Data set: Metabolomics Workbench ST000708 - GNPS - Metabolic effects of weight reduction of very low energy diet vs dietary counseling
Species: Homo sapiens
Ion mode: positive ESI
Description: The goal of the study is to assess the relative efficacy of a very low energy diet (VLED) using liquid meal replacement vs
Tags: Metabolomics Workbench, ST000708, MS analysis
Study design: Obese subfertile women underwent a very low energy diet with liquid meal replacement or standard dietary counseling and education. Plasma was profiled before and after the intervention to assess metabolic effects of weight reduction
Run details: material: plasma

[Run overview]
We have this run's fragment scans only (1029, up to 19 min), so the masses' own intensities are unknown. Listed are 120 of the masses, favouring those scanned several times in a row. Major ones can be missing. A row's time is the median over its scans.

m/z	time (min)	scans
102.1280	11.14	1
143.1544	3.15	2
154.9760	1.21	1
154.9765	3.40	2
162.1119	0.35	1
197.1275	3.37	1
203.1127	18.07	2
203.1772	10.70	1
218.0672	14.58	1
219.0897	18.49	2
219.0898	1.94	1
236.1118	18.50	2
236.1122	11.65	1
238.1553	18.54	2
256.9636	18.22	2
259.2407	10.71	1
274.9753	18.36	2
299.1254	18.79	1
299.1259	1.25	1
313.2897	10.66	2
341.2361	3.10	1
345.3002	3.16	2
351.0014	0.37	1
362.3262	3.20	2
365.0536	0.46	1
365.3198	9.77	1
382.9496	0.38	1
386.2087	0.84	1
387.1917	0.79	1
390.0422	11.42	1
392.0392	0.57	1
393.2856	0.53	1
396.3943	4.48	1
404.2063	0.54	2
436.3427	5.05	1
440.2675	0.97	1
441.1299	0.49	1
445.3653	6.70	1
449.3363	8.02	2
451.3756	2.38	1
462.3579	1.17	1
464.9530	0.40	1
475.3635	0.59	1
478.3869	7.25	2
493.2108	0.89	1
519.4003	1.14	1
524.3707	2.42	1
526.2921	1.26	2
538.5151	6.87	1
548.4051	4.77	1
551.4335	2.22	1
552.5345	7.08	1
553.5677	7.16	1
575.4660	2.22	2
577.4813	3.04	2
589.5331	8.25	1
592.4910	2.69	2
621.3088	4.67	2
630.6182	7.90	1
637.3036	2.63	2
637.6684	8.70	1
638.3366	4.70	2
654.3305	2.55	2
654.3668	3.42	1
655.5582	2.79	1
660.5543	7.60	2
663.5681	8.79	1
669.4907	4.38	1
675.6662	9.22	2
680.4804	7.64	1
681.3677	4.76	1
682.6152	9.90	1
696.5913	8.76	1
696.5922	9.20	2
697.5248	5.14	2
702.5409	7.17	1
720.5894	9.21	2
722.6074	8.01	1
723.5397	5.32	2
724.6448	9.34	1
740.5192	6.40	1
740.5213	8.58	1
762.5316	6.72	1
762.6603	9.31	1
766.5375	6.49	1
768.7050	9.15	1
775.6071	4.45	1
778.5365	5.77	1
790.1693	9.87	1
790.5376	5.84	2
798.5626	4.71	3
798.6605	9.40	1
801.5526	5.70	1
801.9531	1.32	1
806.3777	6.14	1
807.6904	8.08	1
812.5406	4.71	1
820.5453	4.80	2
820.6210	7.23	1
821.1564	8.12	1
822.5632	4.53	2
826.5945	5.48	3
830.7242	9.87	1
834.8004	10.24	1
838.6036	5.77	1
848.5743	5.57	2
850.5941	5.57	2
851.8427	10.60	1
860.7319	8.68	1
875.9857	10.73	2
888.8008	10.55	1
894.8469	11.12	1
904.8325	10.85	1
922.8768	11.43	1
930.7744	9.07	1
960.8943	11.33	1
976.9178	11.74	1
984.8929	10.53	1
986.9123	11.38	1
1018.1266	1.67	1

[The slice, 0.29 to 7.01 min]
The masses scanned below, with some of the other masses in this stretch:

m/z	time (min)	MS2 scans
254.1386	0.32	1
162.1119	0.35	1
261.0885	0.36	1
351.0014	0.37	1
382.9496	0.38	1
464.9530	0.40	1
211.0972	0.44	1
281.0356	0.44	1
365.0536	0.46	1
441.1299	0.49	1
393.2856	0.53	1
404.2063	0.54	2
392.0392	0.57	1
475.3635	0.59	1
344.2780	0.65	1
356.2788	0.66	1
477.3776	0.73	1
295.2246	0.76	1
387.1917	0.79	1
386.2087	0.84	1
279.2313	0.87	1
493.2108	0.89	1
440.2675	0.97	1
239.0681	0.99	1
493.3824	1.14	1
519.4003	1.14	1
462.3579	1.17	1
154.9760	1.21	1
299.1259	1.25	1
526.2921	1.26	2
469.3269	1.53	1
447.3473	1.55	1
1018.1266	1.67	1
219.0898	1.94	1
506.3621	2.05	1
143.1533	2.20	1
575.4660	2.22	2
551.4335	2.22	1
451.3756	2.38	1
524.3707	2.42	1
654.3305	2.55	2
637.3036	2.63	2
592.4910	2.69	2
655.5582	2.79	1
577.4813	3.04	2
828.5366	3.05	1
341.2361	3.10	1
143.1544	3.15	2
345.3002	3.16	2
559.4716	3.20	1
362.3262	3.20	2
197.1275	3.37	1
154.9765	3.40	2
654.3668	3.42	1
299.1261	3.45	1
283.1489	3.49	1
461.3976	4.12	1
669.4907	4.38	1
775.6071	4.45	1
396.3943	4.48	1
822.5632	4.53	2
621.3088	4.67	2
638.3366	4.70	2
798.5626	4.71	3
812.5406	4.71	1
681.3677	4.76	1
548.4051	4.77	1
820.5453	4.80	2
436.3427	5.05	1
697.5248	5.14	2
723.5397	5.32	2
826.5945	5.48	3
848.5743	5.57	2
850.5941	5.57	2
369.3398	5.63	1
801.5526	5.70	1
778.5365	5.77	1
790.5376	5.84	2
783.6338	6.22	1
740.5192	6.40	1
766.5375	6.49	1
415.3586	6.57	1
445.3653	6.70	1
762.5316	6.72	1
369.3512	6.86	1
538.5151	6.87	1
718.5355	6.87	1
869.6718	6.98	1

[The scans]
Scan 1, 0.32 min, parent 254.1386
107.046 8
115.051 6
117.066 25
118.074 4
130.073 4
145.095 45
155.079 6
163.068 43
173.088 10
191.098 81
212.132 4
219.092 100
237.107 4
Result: Best ion formula, uncertain: C13H20NO4+. This scan alone may not settle the call.

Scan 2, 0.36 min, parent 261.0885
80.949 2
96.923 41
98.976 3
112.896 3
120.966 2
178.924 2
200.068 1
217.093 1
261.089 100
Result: Likely inorganic or metal-containing ion. Estimated probability 0.80.

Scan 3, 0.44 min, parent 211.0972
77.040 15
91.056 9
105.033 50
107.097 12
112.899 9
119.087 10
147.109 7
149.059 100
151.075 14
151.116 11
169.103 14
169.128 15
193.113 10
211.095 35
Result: Ion formula C11H15O4+; adduct and structure open. This scan alone may not settle the call. Estimated probability 0.93.
Annotated peaks: 105.033: C7H5O+ loss of C4H10O3 | 149.059: C9H9O2+ loss of C2H6O2 | 151.075: C9H11O2+ loss of C2H4O2 | 211.095: precursor
Ranked candidates for C11H14O4 [M+H]+: 2-(2-Hydroxyethoxy)ethyl benzoate, O=C(OCCOCCO)c1ccccc1 (34%) | 2-(methoxymethoxy)ethyl benzoate, COCOCCOC(=O)c1ccccc1 (4%) | something else (62%)

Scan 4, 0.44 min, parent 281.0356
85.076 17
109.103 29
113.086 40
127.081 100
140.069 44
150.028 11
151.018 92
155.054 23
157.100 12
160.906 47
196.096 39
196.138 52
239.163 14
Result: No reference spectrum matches. Formula: undetermined.

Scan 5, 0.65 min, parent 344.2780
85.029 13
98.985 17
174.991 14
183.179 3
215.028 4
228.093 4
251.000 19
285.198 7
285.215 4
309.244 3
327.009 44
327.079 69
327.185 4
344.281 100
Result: Ion formula C19H38NO4+; adduct and structure open. Much of the strong signal is not assigned to this ion.

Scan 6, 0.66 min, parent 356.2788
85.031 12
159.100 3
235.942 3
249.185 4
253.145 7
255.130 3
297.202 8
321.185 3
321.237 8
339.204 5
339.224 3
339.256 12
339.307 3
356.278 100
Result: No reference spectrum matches. Formula: undetermined.

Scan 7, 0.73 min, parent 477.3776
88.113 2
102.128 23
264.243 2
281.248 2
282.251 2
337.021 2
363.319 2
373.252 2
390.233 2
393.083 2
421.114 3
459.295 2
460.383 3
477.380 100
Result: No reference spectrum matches. Formula: undetermined. By mass alone: 102.128 C6H16N+, 88.113 C5H14N+.

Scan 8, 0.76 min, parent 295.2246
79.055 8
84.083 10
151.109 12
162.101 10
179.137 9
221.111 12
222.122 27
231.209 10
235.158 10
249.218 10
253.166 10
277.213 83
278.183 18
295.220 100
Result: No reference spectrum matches. Formula: undetermined. Neutral losses: H2O to 277.213, CH2O2 + H2O to 231.209. By mass alone: 79.055 C6H7+.

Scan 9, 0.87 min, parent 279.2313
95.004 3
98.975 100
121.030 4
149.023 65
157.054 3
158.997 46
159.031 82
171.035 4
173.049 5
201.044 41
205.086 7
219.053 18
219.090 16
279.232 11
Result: Best ion formula, uncertain: C18H31O2+. This ion alone may not settle the call. Much of the strong signal is not assigned to this ion.

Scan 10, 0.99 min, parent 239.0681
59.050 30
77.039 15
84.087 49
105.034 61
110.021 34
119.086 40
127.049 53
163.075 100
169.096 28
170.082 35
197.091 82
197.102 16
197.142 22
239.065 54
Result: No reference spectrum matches. Formula: undetermined. By mass alone: 119.086 C9H11+, 77.039 C6H5+.

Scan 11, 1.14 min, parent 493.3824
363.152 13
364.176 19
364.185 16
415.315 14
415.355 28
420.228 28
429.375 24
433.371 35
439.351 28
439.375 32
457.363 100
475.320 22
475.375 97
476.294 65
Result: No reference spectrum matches. Formula: undetermined. Neutral losses: 2 H2O to 457.363, 3 H2O to 439.351.

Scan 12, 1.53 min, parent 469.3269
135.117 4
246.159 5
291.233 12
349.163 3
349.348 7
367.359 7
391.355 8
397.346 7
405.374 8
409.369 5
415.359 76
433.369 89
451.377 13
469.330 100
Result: Best ion formula, uncertain: C28H46NaO4+. This ion alone may not settle the call.

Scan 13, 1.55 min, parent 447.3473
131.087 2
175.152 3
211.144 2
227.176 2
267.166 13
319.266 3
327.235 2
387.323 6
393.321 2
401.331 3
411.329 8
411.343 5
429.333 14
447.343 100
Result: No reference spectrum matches. Formula: undetermined.

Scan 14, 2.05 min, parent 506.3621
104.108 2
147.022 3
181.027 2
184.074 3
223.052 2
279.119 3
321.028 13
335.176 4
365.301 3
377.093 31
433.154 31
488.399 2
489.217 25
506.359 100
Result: Best ion formula, uncertain: C26H53NO6P+. Much of the strong signal is not assigned to this ion.

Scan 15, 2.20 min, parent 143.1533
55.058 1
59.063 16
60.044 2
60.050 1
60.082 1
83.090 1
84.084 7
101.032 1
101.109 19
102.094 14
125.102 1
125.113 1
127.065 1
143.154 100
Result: Best ion formula, uncertain: C8H19N2+. This spectrum alone may not be enough to confirm it.

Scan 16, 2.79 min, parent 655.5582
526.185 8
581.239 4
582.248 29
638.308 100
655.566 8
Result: Best ion formula, uncertain: C38H75N2O6+. This ion alone may not settle the call. Much of the strong signal is not assigned to this ion.

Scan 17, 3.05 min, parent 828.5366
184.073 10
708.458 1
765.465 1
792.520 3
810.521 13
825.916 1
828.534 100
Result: C44H79NO11P+; most likely C44H78NO11P as [M+H]+. No structure assigned. This ion alone may not settle the call. Estimated probability 0.76.
Annotated peaks: 184.073: C5H15NO4P+ | 708.458: C39H67NO8P+ loss of C5H12O3 | 792.520: C44H75NO9P+ loss of 2 H2O | 828.534: precursor

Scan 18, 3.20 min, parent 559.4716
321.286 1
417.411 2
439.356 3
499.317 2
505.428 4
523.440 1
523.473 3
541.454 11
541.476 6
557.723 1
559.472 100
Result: Best ion formula, uncertain: C36H63O4+.

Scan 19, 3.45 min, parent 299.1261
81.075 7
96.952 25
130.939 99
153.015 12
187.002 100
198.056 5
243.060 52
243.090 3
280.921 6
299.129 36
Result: Best ion formula, uncertain: C12H28O2PS2+. This scan alone may not settle the call.

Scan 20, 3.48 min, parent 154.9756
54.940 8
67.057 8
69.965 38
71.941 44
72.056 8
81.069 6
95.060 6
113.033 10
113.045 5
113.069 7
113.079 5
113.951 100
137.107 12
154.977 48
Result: Likely inorganic or metal-containing ion. Estimated probability 0.80.

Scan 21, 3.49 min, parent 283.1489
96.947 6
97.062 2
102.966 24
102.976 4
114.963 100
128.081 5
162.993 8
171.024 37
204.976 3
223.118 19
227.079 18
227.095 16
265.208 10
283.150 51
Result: Ion formula C12H28O3PS+; adduct and structure open. This scan alone may not settle the call.

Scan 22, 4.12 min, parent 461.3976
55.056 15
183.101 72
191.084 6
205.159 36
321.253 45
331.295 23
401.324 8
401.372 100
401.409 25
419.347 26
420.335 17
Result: Best ion formula, uncertain: C30H53O3+. This scan alone may not settle the call.

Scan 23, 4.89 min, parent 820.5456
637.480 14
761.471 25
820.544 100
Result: C44H80NNaO9P+; most likely C44H80NO9P as [M+Na]+. No structure assigned. Estimated probability 0.92. Class: Glycerophospholipids.
Annotated peaks: 761.471: C41H71NaO9P+ loss of C3H9N | 820.544: precursor

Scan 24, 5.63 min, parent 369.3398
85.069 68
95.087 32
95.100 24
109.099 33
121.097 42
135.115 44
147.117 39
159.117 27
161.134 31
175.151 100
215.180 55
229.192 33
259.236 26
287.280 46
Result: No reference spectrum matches. Formula: undetermined. By mass alone: 159.117 C12H15+, 147.117 C11H15+.

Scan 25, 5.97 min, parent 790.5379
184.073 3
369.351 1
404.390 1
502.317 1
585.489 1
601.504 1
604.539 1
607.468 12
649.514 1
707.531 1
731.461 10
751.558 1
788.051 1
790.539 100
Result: Best ion formula, uncertain: C45H77NO8P+. This spectrum alone may not be enough to confirm it. Estimated probability 0.65.
Annotated peaks: 184.073: C5H15NO4P+ | 369.351: C27H45+ | 404.390: C27H50NO+ | 585.489: C38H65O4+ | 607.468: C33H68O7P+ loss of C12H9NO | 731.461: C42H68O8P+ loss of C3H9N | 790.539: precursor

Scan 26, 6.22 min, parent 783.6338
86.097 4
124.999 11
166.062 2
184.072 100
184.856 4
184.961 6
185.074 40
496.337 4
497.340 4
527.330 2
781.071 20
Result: Best ion formula, uncertain: C43H89N2NaO6P+. This ion alone may not settle the call.

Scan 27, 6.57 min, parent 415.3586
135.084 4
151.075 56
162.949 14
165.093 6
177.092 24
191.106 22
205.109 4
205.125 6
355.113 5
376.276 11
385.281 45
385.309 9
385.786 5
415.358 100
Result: Best ion formula, uncertain: C28H47O2+. This scan alone may not settle the call. Estimated probability 0.87.
Annotated peaks: 151.075: C9H11O2+ | 177.092: C11H13O2+ | 191.106: C12H15O2+ | 385.309: C26H41O2+ loss of C2H6 | 415.358: precursor
Ranked candidates for C28H46O2 [M+H]+: CC(C)=CCCC(C)CCCC(C)CCCC1(C)CCc2cc(O)c(C)c(C)c2O1 (12%) | CC(C)=CCCC(C)CCCC(C)CCCC1(C)CCc2c(C)c(O)cc(C)c2O1 (6%) | something else (82%)

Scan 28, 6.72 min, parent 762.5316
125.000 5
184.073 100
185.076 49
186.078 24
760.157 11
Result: C40H77NO10P+; most likely C40H76NO10P as [M+H]+. No structure assigned. Estimated probability 0.97.
Annotated peaks: 125.000: C2H6O4P+ | 184.073: C5H15NO4P+

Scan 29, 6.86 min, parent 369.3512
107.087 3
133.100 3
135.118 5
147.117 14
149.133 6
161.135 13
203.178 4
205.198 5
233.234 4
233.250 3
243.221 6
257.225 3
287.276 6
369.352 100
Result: Tentatively Cholesterol, CC(C)CCCC(C)C1CCC2C3CC=C4CC(O)CCC4(C)C3CCC12C or a related isomer (C27H46O, [M+H-H2O]+).

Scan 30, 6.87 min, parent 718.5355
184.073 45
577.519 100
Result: Best ion formula, uncertain: C39H77NO8P+. Estimated probability 0.81.
Annotated peaks: 184.073: C5H15NO4P+ | 577.519: C37H69O4+ loss of C2H8NO4P

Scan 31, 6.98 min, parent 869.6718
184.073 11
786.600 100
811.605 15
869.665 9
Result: Best ion formula, uncertain: C47H95N2NaO8P+. This ion alone may not settle the call. Estimated probability 0.53.

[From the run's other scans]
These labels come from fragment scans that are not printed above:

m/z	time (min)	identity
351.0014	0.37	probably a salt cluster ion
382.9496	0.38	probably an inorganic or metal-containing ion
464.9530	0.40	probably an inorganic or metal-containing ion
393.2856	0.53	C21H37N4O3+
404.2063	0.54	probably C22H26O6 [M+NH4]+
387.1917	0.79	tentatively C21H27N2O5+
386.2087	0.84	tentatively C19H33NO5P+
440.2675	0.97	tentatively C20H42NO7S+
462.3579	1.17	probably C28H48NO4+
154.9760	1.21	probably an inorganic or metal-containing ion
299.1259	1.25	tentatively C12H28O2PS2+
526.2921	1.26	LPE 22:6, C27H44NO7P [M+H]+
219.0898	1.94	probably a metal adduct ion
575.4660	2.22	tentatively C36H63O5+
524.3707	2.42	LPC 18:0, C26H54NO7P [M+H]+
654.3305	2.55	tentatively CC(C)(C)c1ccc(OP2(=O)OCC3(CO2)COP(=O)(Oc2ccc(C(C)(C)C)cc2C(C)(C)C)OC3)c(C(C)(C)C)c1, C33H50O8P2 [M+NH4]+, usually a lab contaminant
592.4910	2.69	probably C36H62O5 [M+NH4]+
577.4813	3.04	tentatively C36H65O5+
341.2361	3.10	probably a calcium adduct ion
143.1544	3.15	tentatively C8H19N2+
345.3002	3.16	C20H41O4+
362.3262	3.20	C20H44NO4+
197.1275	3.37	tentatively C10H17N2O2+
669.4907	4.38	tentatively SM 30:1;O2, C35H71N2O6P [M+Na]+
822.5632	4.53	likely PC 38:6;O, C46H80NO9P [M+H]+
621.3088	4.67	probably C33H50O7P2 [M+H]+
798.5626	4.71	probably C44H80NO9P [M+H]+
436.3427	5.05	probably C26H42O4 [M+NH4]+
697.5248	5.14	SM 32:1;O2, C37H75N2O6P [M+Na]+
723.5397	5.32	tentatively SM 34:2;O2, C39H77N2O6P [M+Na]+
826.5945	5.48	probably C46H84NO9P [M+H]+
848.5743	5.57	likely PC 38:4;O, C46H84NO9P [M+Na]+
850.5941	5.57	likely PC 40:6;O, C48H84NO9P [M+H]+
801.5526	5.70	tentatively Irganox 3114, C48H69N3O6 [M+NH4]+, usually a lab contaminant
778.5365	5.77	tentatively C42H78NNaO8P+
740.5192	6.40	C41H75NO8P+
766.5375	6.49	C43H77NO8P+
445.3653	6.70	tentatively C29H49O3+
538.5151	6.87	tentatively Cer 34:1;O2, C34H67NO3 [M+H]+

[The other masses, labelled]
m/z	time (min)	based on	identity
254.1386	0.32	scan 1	tentatively C13H20NO4+
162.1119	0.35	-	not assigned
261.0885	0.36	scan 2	probably an inorganic or metal-containing ion
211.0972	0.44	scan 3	probably C11H15O4+
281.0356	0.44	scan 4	not assigned
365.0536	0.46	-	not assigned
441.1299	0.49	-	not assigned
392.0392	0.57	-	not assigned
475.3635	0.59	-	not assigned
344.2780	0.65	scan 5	probably C19H38NO4+ (the spectrum may be mixed)
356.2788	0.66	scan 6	not assigned
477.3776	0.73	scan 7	not assigned
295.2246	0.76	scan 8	not assigned
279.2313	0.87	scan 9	tentatively C18H31O2+ (the spectrum may be mixed)
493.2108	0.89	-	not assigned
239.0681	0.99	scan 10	not assigned
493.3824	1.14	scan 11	not assigned
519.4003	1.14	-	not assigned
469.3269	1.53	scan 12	tentatively C28H46NaO4+
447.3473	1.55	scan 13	not assigned
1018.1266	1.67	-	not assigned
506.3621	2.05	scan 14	tentatively C26H53NO6P+ (the spectrum may be mixed)
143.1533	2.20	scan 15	tentatively C8H19N2+
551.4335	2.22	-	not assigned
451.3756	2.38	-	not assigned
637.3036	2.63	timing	probably [M+H]+ of the molecule that gives 654.3305 (C33H50O8P2), usually a lab contaminant
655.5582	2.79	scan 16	tentatively C38H75N2O6+ (the spectrum may be mixed)
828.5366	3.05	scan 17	probably C44H78NO11P [M+H]+
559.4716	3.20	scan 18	tentatively C36H63O4+
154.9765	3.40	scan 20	probably an inorganic or metal-containing ion
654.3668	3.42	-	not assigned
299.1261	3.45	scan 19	tentatively C12H28O2PS2+
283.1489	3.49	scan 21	probably C12H28O3PS+
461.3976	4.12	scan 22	tentatively C30H53O3+
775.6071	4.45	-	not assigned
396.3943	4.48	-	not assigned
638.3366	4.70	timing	probably [M+NH4]+ of the molecule that gives 621.3088 (C33H50O7P2)
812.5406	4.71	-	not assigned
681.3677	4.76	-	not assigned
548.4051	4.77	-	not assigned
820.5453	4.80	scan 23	probably C44H80NO9P [M+Na]+
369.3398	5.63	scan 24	not assigned
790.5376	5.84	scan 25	tentatively C45H77NO8P+
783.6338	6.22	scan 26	tentatively C43H89N2NaO6P+
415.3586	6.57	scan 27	tentatively C28H47O2+
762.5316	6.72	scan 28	probably C40H76NO10P [M+H]+
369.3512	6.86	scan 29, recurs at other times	tentatively Cholesterol or an isomer, C27H46O [M+H-H2O]+ (perhaps background, or a peak's tail)
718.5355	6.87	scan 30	tentatively C39H77NO8P+
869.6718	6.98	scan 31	tentatively C47H95N2NaO8P+

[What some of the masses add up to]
- At 2.55 min, 2 masses probably come from one molecule, tentatively CC(C)(C)c1ccc(OP2(=O)OCC3(CO2)COP(=O)(Oc2ccc(C(C)(C)C)cc2C(C)(C)C)OC3)c(C(C)(C)C)c1 (C33H50O8P2), usually a lab contaminant: 654.3305 [M+NH4]+ and 637.3036 [M+H]+.
- At 4.67 min, 2 masses probably come from one molecule, C33H50O7P2: 621.3088 [M+H]+ and 638.3366 [M+NH4]+.